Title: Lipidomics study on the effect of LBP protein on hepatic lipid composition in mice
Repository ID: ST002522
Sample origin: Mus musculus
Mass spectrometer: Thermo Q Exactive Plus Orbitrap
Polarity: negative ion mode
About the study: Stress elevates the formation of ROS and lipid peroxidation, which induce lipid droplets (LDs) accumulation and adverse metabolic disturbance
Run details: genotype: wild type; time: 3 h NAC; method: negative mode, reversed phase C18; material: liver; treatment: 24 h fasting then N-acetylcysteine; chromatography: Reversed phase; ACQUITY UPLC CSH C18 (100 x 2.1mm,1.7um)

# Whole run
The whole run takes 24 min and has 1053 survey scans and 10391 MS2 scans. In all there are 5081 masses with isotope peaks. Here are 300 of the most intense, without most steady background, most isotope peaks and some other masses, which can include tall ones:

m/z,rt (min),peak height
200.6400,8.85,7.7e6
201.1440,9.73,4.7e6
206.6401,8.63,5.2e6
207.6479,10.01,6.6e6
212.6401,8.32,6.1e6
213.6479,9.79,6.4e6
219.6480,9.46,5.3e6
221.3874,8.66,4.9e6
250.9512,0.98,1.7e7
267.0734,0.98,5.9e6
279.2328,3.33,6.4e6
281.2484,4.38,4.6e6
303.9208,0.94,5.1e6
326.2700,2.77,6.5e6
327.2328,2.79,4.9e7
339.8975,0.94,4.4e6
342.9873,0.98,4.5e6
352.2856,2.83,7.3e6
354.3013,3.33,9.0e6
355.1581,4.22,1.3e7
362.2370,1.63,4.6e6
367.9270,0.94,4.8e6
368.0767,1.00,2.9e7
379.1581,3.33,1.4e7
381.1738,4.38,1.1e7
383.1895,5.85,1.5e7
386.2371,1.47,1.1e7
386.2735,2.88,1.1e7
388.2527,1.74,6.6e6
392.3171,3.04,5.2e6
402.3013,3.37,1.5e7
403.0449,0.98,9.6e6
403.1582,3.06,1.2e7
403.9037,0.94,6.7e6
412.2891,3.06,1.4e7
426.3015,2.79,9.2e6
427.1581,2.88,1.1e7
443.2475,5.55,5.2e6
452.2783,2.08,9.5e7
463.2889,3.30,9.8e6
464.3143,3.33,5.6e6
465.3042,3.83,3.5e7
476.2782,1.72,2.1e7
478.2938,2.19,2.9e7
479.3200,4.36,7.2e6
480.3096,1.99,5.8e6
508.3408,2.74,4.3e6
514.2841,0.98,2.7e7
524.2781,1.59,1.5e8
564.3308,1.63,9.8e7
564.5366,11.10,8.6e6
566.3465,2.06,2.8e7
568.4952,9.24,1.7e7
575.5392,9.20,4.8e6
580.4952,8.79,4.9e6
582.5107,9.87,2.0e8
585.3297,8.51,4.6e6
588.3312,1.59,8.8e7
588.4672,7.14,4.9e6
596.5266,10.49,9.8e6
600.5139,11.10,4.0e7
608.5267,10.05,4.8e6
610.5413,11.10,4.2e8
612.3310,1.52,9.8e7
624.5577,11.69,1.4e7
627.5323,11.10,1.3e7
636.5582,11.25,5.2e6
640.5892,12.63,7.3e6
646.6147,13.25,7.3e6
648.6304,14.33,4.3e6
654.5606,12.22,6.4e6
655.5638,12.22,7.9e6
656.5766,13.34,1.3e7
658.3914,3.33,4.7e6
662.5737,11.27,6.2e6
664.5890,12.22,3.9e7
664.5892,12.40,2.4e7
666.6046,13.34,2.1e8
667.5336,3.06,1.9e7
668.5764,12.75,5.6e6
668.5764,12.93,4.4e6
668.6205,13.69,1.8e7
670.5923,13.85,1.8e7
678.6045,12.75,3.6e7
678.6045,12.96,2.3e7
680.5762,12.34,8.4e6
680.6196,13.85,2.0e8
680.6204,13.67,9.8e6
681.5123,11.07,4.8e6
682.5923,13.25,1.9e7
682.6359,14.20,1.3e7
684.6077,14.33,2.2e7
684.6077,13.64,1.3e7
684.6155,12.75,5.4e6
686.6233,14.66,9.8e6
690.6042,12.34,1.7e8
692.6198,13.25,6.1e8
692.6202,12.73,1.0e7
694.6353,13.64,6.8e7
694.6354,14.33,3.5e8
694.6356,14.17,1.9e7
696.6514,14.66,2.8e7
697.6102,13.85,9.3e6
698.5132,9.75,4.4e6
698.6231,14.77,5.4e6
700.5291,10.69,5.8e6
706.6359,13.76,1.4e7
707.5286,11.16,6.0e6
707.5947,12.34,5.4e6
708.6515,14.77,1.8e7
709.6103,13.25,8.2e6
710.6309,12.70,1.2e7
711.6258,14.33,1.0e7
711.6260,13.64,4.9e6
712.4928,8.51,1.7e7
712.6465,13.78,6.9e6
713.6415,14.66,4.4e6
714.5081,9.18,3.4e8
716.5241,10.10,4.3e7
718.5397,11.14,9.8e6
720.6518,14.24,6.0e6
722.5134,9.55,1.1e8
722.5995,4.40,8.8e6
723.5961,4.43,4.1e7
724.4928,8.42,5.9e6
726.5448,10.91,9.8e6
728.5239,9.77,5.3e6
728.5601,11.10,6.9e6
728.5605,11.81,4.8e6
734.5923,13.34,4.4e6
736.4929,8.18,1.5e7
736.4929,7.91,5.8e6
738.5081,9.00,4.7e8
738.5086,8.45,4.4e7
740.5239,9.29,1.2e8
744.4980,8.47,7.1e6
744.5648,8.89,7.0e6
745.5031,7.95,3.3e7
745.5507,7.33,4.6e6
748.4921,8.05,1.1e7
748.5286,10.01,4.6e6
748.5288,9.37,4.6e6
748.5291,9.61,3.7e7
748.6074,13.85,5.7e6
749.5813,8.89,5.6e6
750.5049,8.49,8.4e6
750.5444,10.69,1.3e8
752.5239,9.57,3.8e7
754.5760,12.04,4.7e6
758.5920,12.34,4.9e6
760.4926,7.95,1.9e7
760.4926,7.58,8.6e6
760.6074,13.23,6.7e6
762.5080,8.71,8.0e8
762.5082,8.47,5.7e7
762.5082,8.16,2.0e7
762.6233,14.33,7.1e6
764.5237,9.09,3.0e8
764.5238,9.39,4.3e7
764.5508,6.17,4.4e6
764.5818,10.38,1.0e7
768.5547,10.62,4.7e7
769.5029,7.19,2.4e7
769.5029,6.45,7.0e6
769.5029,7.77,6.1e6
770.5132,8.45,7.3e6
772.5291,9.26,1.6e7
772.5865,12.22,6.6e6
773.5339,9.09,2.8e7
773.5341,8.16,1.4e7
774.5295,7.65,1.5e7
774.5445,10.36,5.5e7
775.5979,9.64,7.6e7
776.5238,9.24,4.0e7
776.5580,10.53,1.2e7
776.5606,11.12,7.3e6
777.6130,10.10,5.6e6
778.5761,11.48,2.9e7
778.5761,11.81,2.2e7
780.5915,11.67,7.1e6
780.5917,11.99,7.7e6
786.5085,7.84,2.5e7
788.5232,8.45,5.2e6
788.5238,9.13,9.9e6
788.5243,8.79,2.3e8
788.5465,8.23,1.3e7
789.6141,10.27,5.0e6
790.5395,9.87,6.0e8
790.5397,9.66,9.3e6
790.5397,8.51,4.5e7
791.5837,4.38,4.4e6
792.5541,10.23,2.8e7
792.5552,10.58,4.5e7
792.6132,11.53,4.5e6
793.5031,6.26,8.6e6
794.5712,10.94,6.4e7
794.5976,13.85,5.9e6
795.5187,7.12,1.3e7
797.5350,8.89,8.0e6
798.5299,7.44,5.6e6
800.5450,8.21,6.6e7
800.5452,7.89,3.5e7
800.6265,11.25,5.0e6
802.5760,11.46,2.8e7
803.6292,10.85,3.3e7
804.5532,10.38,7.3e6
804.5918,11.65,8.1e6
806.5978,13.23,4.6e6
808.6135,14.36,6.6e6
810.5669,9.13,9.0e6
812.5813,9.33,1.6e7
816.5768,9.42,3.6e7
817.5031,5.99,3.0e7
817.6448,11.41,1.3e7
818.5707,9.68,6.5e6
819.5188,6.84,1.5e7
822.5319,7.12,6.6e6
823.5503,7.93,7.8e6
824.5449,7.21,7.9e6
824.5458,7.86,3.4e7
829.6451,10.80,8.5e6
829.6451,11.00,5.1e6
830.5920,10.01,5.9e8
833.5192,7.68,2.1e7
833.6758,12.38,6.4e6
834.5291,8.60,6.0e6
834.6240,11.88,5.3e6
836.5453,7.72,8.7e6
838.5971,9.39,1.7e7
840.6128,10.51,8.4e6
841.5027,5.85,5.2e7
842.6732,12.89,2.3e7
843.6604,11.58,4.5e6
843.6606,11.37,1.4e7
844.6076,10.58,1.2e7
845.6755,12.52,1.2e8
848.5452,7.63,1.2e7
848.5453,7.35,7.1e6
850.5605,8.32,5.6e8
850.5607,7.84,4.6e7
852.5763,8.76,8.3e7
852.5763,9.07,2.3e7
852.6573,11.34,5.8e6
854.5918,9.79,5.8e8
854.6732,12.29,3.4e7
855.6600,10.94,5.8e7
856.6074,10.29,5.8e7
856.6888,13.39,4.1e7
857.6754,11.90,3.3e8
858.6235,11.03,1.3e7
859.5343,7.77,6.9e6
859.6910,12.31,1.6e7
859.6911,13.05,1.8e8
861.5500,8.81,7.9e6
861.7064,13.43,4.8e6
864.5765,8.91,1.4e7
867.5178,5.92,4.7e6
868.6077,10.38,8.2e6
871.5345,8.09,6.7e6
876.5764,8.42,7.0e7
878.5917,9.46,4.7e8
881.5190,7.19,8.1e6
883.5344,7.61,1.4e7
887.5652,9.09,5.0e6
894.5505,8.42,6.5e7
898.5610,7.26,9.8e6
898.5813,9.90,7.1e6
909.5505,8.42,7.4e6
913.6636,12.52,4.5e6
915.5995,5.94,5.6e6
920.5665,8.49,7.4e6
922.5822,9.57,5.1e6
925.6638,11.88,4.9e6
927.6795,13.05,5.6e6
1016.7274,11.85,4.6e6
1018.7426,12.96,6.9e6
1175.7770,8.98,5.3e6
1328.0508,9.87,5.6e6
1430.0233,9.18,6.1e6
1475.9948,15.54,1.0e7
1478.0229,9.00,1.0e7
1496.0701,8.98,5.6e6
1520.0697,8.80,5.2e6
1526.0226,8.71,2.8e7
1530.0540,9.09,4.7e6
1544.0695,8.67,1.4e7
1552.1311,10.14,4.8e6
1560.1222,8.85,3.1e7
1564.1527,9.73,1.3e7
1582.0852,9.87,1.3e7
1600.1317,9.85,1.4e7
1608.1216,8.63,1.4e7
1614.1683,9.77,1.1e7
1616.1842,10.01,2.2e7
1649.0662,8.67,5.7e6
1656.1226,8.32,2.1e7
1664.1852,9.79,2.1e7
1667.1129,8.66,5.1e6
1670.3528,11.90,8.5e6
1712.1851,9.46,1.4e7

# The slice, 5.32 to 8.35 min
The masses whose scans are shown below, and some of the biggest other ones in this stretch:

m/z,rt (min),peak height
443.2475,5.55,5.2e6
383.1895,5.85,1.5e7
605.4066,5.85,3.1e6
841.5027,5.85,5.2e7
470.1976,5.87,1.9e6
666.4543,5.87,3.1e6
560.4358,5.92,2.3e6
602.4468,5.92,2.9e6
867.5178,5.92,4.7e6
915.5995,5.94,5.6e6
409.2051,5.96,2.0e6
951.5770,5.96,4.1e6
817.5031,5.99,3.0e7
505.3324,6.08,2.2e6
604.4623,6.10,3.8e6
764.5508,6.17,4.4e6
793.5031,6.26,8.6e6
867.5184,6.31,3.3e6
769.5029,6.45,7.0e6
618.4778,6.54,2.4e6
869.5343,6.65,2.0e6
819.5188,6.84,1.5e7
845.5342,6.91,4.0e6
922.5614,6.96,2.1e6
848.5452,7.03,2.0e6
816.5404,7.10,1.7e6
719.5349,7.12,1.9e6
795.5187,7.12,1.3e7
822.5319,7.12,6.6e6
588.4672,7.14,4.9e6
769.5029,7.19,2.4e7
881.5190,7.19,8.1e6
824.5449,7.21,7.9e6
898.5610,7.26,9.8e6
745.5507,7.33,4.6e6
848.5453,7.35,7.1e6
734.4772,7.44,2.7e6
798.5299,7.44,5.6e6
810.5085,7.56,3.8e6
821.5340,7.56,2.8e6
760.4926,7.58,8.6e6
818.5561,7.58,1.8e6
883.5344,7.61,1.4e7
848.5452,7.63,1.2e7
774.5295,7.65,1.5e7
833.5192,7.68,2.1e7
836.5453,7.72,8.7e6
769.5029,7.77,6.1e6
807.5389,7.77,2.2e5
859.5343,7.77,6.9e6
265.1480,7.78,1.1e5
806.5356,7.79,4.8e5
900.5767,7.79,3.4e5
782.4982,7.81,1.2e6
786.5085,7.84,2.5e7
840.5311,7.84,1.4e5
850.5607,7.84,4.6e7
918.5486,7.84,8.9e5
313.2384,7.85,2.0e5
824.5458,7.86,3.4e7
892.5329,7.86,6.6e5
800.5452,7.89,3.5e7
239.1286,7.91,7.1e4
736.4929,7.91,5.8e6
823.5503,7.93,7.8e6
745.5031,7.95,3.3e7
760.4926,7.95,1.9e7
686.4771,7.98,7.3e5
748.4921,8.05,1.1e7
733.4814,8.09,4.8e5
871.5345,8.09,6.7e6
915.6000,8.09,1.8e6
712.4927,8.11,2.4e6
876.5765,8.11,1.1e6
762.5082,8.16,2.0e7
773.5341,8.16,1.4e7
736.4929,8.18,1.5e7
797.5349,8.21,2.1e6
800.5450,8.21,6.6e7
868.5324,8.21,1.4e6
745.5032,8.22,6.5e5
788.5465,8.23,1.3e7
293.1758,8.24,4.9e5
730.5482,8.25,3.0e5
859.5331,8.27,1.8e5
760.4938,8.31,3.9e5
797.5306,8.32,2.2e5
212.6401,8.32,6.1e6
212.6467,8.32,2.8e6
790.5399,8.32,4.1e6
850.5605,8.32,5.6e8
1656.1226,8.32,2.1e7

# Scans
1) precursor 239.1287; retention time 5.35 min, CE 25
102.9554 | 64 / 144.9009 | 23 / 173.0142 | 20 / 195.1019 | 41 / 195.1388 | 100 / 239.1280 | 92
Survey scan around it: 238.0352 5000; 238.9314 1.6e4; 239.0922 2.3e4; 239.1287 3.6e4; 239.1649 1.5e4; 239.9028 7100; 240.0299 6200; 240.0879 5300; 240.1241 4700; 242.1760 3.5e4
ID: Neutral losses: CO2 to 195.1388. The ion is C13H19O4-. This scan alone may not settle the call. The spectrum may be mixed.

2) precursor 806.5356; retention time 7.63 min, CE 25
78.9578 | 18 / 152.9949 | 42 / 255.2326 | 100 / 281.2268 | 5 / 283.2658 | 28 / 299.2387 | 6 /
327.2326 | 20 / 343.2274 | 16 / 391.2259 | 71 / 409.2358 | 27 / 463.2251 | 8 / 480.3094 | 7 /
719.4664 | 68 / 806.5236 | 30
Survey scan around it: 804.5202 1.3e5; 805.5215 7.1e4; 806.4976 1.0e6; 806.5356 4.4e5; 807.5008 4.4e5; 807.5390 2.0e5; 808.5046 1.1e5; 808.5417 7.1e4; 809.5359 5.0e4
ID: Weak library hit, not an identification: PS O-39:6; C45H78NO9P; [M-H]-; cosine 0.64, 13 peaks. The spectrum may be mixed.

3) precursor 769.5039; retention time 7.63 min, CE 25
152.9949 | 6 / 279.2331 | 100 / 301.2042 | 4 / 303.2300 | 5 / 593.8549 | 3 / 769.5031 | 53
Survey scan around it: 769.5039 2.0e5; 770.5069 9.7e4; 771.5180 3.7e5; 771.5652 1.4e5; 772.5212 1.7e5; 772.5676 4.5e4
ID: Fragments are those of a phosphatidylglycerol (or its isomer BMP). Mass fits PG 18:2_18:2, C42H75O10P, as [M-H]-.

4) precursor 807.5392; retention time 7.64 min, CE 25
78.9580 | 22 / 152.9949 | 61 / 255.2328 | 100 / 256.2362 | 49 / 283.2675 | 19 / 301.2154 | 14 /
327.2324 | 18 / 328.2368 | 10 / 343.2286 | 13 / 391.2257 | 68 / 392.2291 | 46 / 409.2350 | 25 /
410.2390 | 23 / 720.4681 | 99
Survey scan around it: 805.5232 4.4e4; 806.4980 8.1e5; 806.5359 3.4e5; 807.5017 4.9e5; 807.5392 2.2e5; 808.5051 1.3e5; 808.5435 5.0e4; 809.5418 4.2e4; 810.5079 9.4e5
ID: Assigned ions: 391.2257 C19H36O6P-, 255.2328 C16H31O2-. Best ion formula, uncertain: C42H80O12P-. The spectrum may be mixed.

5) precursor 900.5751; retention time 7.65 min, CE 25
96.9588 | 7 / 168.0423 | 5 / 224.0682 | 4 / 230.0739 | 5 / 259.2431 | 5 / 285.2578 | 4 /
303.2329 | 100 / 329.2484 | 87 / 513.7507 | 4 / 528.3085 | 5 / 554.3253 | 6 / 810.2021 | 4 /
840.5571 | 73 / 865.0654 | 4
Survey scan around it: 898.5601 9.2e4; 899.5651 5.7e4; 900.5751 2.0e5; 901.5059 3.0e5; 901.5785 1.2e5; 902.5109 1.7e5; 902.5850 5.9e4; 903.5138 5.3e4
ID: Level 3: PC 20:4_22:5 | C50H82NO8P | [M+HCOO]-. Double-bond positions are not determined.

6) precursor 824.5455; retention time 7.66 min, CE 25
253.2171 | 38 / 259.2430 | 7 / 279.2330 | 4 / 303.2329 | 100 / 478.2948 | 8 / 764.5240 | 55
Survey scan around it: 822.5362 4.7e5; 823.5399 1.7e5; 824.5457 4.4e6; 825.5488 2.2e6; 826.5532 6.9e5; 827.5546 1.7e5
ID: phosphatidylcholine; PC 16:1_20:4; C44H78NO8P; [M+HCOO]-.

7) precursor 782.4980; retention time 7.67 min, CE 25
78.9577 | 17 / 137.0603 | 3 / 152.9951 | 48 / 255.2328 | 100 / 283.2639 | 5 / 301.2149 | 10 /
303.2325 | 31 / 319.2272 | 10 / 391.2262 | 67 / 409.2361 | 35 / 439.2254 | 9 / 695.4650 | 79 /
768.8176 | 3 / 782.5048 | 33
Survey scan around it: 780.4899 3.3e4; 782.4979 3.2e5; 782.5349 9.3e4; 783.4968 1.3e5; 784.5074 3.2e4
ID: PS 16:0_20:4, C42H74NO10P, [M-H]-; phosphatidylserine by its class-specific fragments.

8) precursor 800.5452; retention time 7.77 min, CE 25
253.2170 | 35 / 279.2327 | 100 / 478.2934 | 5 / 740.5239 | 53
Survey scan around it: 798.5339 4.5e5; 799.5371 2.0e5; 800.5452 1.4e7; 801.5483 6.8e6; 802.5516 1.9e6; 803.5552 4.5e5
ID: Level 3: PC 16:1_18:2 | C42H78NO8P | [M+HCOO]-.

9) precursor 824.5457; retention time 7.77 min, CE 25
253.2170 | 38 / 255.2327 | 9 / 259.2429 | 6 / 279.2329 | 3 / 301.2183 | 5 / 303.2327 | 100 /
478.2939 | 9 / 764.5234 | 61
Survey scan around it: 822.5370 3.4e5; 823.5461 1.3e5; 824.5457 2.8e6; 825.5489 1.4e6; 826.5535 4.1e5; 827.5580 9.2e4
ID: The fragments point to phosphatidylcholine: PC 16:1_20:4, C44H78NO8P, [M+HCOO]-. Double-bond positions are not determined.

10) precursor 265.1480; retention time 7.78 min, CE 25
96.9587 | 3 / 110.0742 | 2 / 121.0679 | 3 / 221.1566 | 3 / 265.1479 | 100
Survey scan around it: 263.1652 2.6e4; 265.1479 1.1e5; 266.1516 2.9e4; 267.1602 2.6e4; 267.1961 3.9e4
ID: Likely inorganic or metal-containing ion. This scan alone may not settle the call.

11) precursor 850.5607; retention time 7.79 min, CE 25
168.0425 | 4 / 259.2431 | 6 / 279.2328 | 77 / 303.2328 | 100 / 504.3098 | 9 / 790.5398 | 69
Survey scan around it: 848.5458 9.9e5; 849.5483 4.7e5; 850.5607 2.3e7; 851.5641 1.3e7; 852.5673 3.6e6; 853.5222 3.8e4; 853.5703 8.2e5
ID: Assigned ions: 790.5398 C45H77NO8P-, 504.3098 C25H47NO7P-, 303.2328 C20H31O2-, 279.2328 C18H31O2-, 259.2431 C19H31-. Lipid: PC 18:2_20:4 (C46H80NO8P, [M+HCOO]-).

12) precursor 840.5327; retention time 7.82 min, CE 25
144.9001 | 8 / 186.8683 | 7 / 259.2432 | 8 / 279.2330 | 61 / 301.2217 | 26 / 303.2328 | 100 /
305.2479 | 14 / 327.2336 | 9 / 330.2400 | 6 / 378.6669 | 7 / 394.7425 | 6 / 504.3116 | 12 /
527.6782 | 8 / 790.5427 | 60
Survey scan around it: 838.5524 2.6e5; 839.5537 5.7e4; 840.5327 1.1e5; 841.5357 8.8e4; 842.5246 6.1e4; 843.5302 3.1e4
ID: Elutes with scan 11, and together they fit one molecule, C46H80NO8P, as [M+HCOO]- there and [M+Cl]- here. Fragment formulas: 327.2336 C22H31O2-, 305.2479 C20H33O2-, 303.2328 C20H31O2-, 279.2330 C18H31O2-. Likely the lipid PC 38:6 (C46H80NO8P, [M+Cl]-).

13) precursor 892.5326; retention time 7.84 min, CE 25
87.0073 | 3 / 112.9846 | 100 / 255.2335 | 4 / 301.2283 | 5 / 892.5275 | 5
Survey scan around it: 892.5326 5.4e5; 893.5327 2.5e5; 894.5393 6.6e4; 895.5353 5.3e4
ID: Elutes with scan 6, and together they fit one molecule, C44H78NO8P, as [M+HCOO]- there and [M+HCOO+HCOONa]- here. That would make the ion C46H80NNaO12P-.

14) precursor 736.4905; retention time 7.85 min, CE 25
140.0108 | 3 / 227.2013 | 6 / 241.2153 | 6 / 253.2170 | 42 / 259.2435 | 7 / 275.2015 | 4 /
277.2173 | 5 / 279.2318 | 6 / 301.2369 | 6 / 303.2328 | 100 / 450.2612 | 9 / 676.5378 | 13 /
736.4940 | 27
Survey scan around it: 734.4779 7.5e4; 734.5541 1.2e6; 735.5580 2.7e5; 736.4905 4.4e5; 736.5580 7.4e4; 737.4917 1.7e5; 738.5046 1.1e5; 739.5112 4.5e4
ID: Assigned ions: 303.2328 C20H31O2-, 253.2170 C16H29O2-. Fragments are those of a phosphatidylethanolamine. Mass fits PE 16:1_20:4, C41H72NO8P, as [M-H]-. Chain lengths come from the fragments; sn-positions and double-bond positions are open.

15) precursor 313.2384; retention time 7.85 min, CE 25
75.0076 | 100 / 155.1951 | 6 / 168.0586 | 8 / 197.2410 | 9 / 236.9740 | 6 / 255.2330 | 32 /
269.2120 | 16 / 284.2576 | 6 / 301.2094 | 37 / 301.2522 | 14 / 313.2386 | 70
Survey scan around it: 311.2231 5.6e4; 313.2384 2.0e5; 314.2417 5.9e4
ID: Likely formula C18H34O4 ([M-H]-, ion C18H33O4-).

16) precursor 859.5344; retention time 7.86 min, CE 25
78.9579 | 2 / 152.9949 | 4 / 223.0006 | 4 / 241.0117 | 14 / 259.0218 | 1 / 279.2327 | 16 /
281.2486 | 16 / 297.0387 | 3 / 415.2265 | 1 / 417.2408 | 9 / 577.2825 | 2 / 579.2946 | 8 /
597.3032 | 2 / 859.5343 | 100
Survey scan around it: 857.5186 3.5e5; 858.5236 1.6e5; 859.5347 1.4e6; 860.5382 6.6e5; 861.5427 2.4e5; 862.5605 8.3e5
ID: Fragments: 281.2486 C18H33O2-, 279.2327 C18H31O2-. Fragments are those of a phosphatidylinositol. Mass fits PI 18:1_18:2, C45H81O13P, as [M-H]-. Double-bond positions are not determined.

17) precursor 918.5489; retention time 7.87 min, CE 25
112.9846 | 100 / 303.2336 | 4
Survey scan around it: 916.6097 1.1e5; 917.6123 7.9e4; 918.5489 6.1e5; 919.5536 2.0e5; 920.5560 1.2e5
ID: Comes out with scan 11, and together they fit one molecule, C46H80NO8P, as [M+HCOO]- there and [M+HCOO+HCOONa]- here. That would make the ion C48H82NNaO12P-.

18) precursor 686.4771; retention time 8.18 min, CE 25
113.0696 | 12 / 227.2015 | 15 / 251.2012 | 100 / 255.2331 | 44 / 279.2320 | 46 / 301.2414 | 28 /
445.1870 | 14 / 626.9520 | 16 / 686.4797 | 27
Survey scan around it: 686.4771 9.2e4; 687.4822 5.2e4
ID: [M-H]- of PE 32:2, C37H70NO8P.

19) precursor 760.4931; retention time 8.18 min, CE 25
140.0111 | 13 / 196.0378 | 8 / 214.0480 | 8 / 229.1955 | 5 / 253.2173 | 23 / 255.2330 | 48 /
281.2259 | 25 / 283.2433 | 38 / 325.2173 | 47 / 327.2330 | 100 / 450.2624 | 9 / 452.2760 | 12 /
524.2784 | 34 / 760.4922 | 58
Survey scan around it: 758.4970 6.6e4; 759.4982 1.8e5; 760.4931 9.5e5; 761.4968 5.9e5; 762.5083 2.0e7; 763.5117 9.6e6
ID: Fragment formulas: 327.2330 C22H31O2-, 325.2173 C22H29O2-, 255.2330 C16H31O2-. [M-H]- of PE 16:1_22:6, C43H72NO8P (rule-based lipid annotation).

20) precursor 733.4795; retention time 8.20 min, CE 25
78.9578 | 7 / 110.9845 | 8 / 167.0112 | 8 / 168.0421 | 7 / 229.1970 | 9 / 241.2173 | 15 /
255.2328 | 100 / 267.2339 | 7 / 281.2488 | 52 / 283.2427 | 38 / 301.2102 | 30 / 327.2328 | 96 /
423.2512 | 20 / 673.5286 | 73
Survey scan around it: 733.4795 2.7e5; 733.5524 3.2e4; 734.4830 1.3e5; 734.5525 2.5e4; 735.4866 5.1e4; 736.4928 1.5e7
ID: Fragment formulas: 423.2512 C20H40O7P-, 327.2328 C22H31O2-, 283.2427 C21H31-, 281.2488 C18H33O2-, 255.2328 C16H31O2-, 241.2173 C15H29O2-. [M-H]- of C42H71O8P: CCC=CCC=CCC=CCC=CCC=CCC=CCCC(=O)OC(COC(=O)CCCCCCCCCCCCCCC)COP(=O)(O)OC, or an isomer much like it. Likely class: Glycerophospholipids.
Possible structures for C42H71O8P [M-H]- (probability):
- CCC=CCC=CCC=CCC=CCC=CCC=CCCC(=O)OC(COC(=O)CCCCCCCCCCCCCCC)COP(=O)(O)OC: 15%
- CCC=CCC=CCC=CCC=CCC=CCC=CCCC(=O)OC(COC(=O)CCCCCCCCCCCCCC)COP(=O)(O)OCC: 7%
- CCC=CCC=CCC=CCC=CCC=CCC=CCCC(=O)OCC(COP(=O)(O)OC)OC(=O)CCCCCCCCCCCCCCC (in silico): 4%
- CCC=CCC=CCC=CCC=CCC=CCCCC(=O)OC(COC(=O)CCCCCCCC=CCCCCCCCC)COP(=O)(O)OC: 3%
- not listed: 71%

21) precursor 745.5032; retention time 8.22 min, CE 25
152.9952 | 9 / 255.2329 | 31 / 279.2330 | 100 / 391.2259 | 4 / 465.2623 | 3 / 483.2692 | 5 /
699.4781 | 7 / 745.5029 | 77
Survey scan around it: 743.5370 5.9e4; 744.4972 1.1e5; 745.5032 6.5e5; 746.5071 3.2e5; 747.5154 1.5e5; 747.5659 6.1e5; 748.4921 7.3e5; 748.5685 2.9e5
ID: Fragment formulas: 279.2330 C18H31O2-, 255.2329 C16H31O2-, 152.9952 C3H6O5P-. Level 3: PG 16:0_18:2 | C40H75O10P | [M-H]-. Double-bond positions are not determined.

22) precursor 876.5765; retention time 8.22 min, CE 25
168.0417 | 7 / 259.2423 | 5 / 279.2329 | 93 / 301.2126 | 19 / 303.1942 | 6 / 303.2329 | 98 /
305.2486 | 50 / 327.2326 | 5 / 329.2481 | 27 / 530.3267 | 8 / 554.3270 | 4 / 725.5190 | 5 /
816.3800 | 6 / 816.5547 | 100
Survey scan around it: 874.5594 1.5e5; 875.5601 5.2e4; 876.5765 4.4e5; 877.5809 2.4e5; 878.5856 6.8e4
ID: Assigned ions: 816.5547 C47H79NO8P-, 303.2329 C20H31O2-, 279.2329 C18H31O2-. PC 40:7, C48H82NO8P, [M+HCOO]-; phosphatidylcholine by its class-specific fragments.

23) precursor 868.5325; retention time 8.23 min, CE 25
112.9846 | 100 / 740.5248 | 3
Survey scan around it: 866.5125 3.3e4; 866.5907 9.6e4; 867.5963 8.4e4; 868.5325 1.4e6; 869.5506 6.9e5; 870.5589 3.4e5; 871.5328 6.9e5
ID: The ion is C44H80NNaO12P-. This ion alone may not settle the call.

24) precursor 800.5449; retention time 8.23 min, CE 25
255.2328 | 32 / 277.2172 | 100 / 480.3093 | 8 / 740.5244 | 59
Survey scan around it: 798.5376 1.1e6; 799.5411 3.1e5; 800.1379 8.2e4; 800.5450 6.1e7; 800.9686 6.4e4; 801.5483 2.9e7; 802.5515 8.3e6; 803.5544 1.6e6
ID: PC 16:0_18:3, C42H78NO8P, [M+HCOO]-; phosphatidylcholine by its class-specific fragments. Chain lengths come from the fragments; sn-positions and double-bond positions are open.

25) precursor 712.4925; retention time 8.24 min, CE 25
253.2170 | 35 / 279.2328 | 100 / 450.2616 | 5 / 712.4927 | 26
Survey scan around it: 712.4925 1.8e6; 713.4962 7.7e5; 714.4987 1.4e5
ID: Fragments: 450.2616 C21H41NO7P-, 279.2328 C18H31O2-, 253.2170 C16H29O2-. Level 3: PE 16:1_18:2 | C39H72NO8P | [M-H]-. Double-bond positions are not determined.

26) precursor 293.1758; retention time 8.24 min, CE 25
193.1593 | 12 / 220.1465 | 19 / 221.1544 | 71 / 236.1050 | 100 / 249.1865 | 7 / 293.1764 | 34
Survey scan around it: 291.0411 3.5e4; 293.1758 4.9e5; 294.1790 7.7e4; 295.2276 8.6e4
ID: The ion is C17H25O4-.

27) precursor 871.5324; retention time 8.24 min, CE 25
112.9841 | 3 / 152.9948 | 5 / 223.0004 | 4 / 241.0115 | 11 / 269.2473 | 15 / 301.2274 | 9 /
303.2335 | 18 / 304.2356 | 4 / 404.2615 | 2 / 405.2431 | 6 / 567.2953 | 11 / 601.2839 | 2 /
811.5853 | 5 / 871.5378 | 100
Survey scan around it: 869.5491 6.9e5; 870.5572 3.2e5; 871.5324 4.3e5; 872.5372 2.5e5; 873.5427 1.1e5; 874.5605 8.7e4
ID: Assigned product ions: 303.2335 C20H31O2-, 241.0115 C6H10O8P-. phosphatidylinositol; PI 17:0_20:4; C46H81O13P; [M-H]-.

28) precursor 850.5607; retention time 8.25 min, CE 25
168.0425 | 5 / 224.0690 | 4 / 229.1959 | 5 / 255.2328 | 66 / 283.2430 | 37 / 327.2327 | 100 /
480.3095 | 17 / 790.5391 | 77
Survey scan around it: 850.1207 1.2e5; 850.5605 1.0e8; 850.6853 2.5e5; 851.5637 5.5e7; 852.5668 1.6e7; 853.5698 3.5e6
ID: Level 3: PC 16:0_22:6 | C46H80NO8P | [M+HCOO]-.

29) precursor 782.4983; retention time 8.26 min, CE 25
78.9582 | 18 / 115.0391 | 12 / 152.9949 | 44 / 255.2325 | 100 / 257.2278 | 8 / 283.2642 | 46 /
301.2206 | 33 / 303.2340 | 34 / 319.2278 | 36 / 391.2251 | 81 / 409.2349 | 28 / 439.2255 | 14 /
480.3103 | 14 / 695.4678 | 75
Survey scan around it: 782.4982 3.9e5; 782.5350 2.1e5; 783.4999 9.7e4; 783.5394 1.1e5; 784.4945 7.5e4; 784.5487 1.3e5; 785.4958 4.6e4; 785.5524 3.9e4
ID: [M-H]- of PS 16:0_20:4, C42H74NO10P (rule-based lipid annotation). Double-bond positions are not determined.

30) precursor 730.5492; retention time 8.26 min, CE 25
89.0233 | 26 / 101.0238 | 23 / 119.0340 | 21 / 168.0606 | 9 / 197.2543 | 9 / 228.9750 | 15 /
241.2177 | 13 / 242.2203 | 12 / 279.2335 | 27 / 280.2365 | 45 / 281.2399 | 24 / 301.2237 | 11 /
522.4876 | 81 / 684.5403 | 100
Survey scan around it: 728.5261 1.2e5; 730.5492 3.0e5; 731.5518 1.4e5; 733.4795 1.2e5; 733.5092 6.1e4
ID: Likely formula C39H75NO8 ([M+HCOO]-, ion C40H76NO10-). Likely class: Sphingolipids.

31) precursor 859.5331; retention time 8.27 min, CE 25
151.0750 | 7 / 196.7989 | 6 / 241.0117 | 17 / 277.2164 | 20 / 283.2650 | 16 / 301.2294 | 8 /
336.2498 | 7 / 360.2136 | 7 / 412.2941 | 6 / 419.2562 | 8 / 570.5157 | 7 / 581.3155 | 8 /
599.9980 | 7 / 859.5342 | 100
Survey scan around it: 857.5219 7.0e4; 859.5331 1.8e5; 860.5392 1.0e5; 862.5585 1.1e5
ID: [M-H]- of PI 18:0_18:3, C45H81O13P (rule-based lipid annotation). Chain lengths come from the fragments; sn-positions and double-bond positions are open.

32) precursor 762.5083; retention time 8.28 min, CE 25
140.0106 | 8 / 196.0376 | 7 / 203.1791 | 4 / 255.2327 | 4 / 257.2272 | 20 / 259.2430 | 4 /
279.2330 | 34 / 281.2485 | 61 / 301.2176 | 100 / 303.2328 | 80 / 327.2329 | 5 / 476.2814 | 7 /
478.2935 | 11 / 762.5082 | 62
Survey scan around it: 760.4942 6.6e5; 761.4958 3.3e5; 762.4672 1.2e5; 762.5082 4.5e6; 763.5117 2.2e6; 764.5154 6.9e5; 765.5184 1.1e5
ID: Assigned ions: 303.2328 C20H31O2-, 301.2176 C20H29O2-. Level 3: PE 38:6 | C43H74NO8P | [M-H]-.

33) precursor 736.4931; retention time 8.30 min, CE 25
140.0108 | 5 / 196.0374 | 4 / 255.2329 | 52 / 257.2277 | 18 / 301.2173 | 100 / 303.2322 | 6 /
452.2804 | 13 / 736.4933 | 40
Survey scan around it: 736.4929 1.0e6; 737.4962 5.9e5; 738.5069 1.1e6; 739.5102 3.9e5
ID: Lipid: PE 16:0_20:5 (C41H72NO8P, [M-H]-). Chain lengths come from the fragments; sn-positions and double-bond positions are open.

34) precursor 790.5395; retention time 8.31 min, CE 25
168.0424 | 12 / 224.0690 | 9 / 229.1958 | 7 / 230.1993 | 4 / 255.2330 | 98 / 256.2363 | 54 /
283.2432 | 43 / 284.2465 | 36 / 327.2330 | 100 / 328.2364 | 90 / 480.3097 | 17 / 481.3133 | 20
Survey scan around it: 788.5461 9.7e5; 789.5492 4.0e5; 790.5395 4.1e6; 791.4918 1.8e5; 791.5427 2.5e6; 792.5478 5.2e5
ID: Comes out with scan 28, whose fragments include this mass, so it may be a piece formed before the scan. From this scan alone: Likely formula C45H78NO8P ([M-H]-, ion C45H77NO8P-). Likely class: Glycerophospholipids.
Possible structures for C45H78NO8P [M-H]- (probability):
- PE-NMe2(22:6(4Z,7Z,10Z,13Z,16Z,19Z)/16:0), CCC=CCC=CCC=CCC=CCC=CCC=CCCC(=O)OCC(COP(=O)(O)OCCN(C)C)OC(=O)CCCCCCCCCCCCCCC: 17%
- PE-NMe2(16:0/22:6(4Z,7Z,10Z,13Z,16Z,19Z)), CCC=CCC=CCC=CCC=CCC=CCC=CCCC(=O)OC(COC(=O)CCCCCCCCCCCCCCC)COP(=O)(O)OCCN(C)C: 13%
- PE-NMe2(20:5(5Z,8Z,11Z,14Z,17Z)/18:1(9Z)), CCC=CCC=CCC=CCC=CCC=CCCCC(=O)OCC(COP(=O)(O)OCCN(C)C)OC(=O)CCCCCCCC=CCCCCCCCC: 5%
- PE-NMe2(18:1(9Z)/20:5(5Z,8Z,11Z,14Z,17Z)), CCC=CCC=CCC=CCC=CCC=CCCCC(=O)OC(COC(=O)CCCCCCCC=CCCCCCCCC)COP(=O)(O)OCCN(C)C: 4%
- not listed: 61%

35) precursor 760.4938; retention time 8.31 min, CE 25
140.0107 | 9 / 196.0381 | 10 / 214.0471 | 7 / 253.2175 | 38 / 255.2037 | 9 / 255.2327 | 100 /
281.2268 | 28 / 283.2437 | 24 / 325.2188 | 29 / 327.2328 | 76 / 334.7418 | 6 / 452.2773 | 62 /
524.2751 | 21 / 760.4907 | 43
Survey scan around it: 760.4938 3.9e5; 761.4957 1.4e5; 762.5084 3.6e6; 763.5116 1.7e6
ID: The fragments point to phosphatidylethanolamine: PE 16:1_22:6, C43H72NO8P, [M-H]-. Double-bond positions are not determined.

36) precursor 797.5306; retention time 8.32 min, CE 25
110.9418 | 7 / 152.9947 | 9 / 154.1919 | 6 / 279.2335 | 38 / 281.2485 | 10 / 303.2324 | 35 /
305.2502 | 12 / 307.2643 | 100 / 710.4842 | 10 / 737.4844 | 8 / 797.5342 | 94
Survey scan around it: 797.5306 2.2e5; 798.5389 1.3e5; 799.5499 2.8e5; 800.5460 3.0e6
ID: Likely formula C44H79O10P ([M-H]-, ion C44H78O10P-).

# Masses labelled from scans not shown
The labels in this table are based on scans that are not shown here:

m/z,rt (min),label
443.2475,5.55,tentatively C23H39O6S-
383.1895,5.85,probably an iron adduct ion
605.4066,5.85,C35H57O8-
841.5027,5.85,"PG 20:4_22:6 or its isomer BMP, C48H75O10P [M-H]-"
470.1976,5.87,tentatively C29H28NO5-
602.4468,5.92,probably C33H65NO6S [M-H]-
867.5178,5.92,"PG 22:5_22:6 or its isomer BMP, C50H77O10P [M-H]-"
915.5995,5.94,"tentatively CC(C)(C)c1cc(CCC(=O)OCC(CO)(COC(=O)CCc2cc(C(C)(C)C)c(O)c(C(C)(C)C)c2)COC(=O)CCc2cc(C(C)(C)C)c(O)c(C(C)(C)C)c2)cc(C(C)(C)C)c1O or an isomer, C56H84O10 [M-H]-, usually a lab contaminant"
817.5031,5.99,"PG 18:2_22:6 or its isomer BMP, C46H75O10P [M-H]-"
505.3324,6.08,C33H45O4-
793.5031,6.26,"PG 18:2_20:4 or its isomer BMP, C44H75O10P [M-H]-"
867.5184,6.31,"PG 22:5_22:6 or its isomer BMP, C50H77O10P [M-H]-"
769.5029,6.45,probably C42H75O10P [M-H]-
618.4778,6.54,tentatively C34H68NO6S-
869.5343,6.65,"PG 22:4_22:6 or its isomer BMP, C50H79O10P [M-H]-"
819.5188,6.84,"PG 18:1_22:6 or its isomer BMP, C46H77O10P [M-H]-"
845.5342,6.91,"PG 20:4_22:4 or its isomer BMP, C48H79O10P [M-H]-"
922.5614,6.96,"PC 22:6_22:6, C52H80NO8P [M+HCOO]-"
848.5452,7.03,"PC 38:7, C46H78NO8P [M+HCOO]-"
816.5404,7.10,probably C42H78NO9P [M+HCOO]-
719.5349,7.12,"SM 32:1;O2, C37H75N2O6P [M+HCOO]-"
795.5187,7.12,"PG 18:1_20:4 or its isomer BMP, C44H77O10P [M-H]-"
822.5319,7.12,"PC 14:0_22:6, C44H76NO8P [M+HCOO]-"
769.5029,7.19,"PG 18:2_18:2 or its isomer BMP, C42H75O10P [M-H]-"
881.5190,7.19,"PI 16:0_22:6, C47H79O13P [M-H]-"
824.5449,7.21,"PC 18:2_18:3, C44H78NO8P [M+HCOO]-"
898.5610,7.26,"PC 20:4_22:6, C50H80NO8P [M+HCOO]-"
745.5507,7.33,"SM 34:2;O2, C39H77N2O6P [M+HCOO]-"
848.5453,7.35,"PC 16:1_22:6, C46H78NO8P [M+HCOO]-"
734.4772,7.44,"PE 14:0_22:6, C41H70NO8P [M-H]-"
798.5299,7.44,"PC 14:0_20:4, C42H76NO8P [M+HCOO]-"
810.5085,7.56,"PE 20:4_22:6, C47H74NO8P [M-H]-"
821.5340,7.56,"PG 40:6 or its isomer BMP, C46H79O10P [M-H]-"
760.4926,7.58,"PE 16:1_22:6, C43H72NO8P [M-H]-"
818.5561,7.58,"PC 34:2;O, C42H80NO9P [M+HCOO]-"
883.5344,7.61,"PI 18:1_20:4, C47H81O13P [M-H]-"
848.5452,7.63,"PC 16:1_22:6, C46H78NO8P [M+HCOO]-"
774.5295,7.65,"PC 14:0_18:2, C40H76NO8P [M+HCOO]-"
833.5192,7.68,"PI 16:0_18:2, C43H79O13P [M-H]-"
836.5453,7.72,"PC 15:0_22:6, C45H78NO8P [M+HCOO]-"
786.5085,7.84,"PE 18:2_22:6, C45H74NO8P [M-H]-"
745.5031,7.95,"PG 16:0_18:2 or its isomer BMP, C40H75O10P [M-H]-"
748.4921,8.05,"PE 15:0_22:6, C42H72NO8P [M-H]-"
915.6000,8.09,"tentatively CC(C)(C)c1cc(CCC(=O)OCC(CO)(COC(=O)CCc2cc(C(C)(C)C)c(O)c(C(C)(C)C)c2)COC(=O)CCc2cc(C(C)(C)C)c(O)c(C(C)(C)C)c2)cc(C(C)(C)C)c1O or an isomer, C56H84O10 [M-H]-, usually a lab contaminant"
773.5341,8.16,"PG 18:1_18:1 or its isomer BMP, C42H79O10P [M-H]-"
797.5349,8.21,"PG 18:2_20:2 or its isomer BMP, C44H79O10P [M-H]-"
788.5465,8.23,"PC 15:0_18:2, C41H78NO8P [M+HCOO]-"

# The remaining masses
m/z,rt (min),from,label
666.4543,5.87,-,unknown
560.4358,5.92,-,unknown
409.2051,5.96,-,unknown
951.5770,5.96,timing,"probably [M+Cl]- of the molecule that gives 915.5995 (C56H84O10), usually a lab contaminant"
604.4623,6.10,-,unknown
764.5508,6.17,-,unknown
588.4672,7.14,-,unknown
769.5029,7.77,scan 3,"PG 18:2_18:2 or its isomer BMP, C42H75O10P [M-H]-"
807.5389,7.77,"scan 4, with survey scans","probably an isotope peak of 806.5356, and not the ion that its scan alone suggests"
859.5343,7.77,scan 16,"PI 18:1_18:2, C45H81O13P [M-H]-"
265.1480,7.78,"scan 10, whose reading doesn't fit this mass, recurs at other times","unknown (perhaps background, or a peak's tail)"
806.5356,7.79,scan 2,unknown
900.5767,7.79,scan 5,"PC 20:4_22:5, C50H82NO8P [M+HCOO]-"
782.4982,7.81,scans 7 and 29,"PS 16:0_20:4, C42H74NO10P [M-H]-"
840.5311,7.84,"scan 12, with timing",probably [M+Cl]- of the molecule that gives 850.5607 (PC 18:2_20:4)
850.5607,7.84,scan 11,"PC 18:2_20:4, C46H80NO8P [M+HCOO]-"
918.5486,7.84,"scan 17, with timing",probably [M+HCOO+HCOONa]- of the molecule that gives 850.5607 (PC 18:2_20:4)
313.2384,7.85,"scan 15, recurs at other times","probably C18H34O4 [M-H]- (perhaps background, or a peak's tail)"
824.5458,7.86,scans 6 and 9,"PC 16:1_20:4, C44H78NO8P [M+HCOO]-"
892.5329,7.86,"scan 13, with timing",probably [M+HCOO+HCOONa]- of the molecule that gives 824.5458 (PC 16:1_20:4)
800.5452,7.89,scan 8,"PC 16:1_18:2, C42H78NO8P [M+HCOO]-"
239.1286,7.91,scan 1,probably C13H19O4- (the spectrum may be mixed)
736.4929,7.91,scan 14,"PE 16:1_20:4, C41H72NO8P [M-H]-"
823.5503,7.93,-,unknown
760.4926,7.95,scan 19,"PE 16:1_22:6, C43H72NO8P [M-H]-"
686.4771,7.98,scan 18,"PE 32:2, C37H70NO8P [M-H]-"
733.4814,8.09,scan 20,"CCC=CCC=CCC=CCC=CCC=CCC=CCCC(=O)OC(COC(=O)CCCCCCCCCCCCCCC)COP(=O)(O)OC or an isomer, C42H71O8P [M-H]-"
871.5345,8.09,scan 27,"PI 17:0_20:4, C46H81O13P [M-H]-"
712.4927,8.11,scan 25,"PE 16:1_18:2, C39H72NO8P [M-H]-"
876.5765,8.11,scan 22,"PC 40:7, C48H82NO8P [M+HCOO]-"
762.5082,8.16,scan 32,"PE 38:6, C43H74NO8P [M-H]-"
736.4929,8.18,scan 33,"PE 16:0_20:5, C41H72NO8P [M-H]-"
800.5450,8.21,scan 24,"PC 16:0_18:3, C42H78NO8P [M+HCOO]-"
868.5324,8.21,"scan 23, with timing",probably [M+HCOO+HCOONa]- of the molecule that gives 800.5450 (PC 16:0_18:3)
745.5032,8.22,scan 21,"PG 16:0_18:2 or its isomer BMP, C40H75O10P [M-H]-"
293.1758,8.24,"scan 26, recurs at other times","C17H25O4- (perhaps background, or a peak's tail)"
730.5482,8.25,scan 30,probably C39H75NO8 [M+HCOO]-
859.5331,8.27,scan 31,"PI 18:0_18:3, C45H81O13P [M-H]-"
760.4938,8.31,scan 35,"PE 16:1_22:6, C43H72NO8P [M-H]-"
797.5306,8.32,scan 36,probably C44H79O10P [M-H]-
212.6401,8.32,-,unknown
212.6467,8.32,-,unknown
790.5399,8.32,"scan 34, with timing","C45H77NO8P-, probably an in-source fragment of the molecule that gives 850.5605 (PC 16:0_22:6)"
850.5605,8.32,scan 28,"PC 16:0_22:6, C46H80NO8P [M+HCOO]-"
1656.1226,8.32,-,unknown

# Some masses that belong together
- At 5.94 min, 2 masses probably come from one molecule, tentatively CC(C)(C)c1cc(CCC(=O)OCC(CO)(COC(=O)CCc2cc(C(C)(C)C)c(O)c(C(C)(C)C)c2)COC(=O)CCc2cc(C(C)(C)C)c(O)c(C(C)(C)C)c2)cc(C(C)(C)C)c1O or an isomer (C56H84O10), usually a lab contaminant: 915.5995 [M-H]- and 951.5770 [M+Cl]-.
- At 7.84 min, 3 masses probably come from one molecule, PC 18:2_20:4 (C46H80NO8P): 850.5607 [M+HCOO]-, 840.5311 [M+Cl]- and 918.5486 [M+HCOO+HCOONa]-.
- At 7.86 min, 2 masses probably come from one molecule, PC 16:1_20:4 (C44H78NO8P): 824.5458 [M+HCOO]- and 892.5329 [M+HCOO+HCOONa]-.
- At 8.21 min, 2 masses probably come from one molecule, PC 16:0_18:3 (C42H78NO8P): 800.5450 [M+HCOO]- and 868.5324 [M+HCOO+HCOONa]-.
- At 8.32 min, 2 masses probably come from one molecule, PC 16:0_22:6 (C46H80NO8P): 850.5605 [M+HCOO]- and 790.5399 fragment.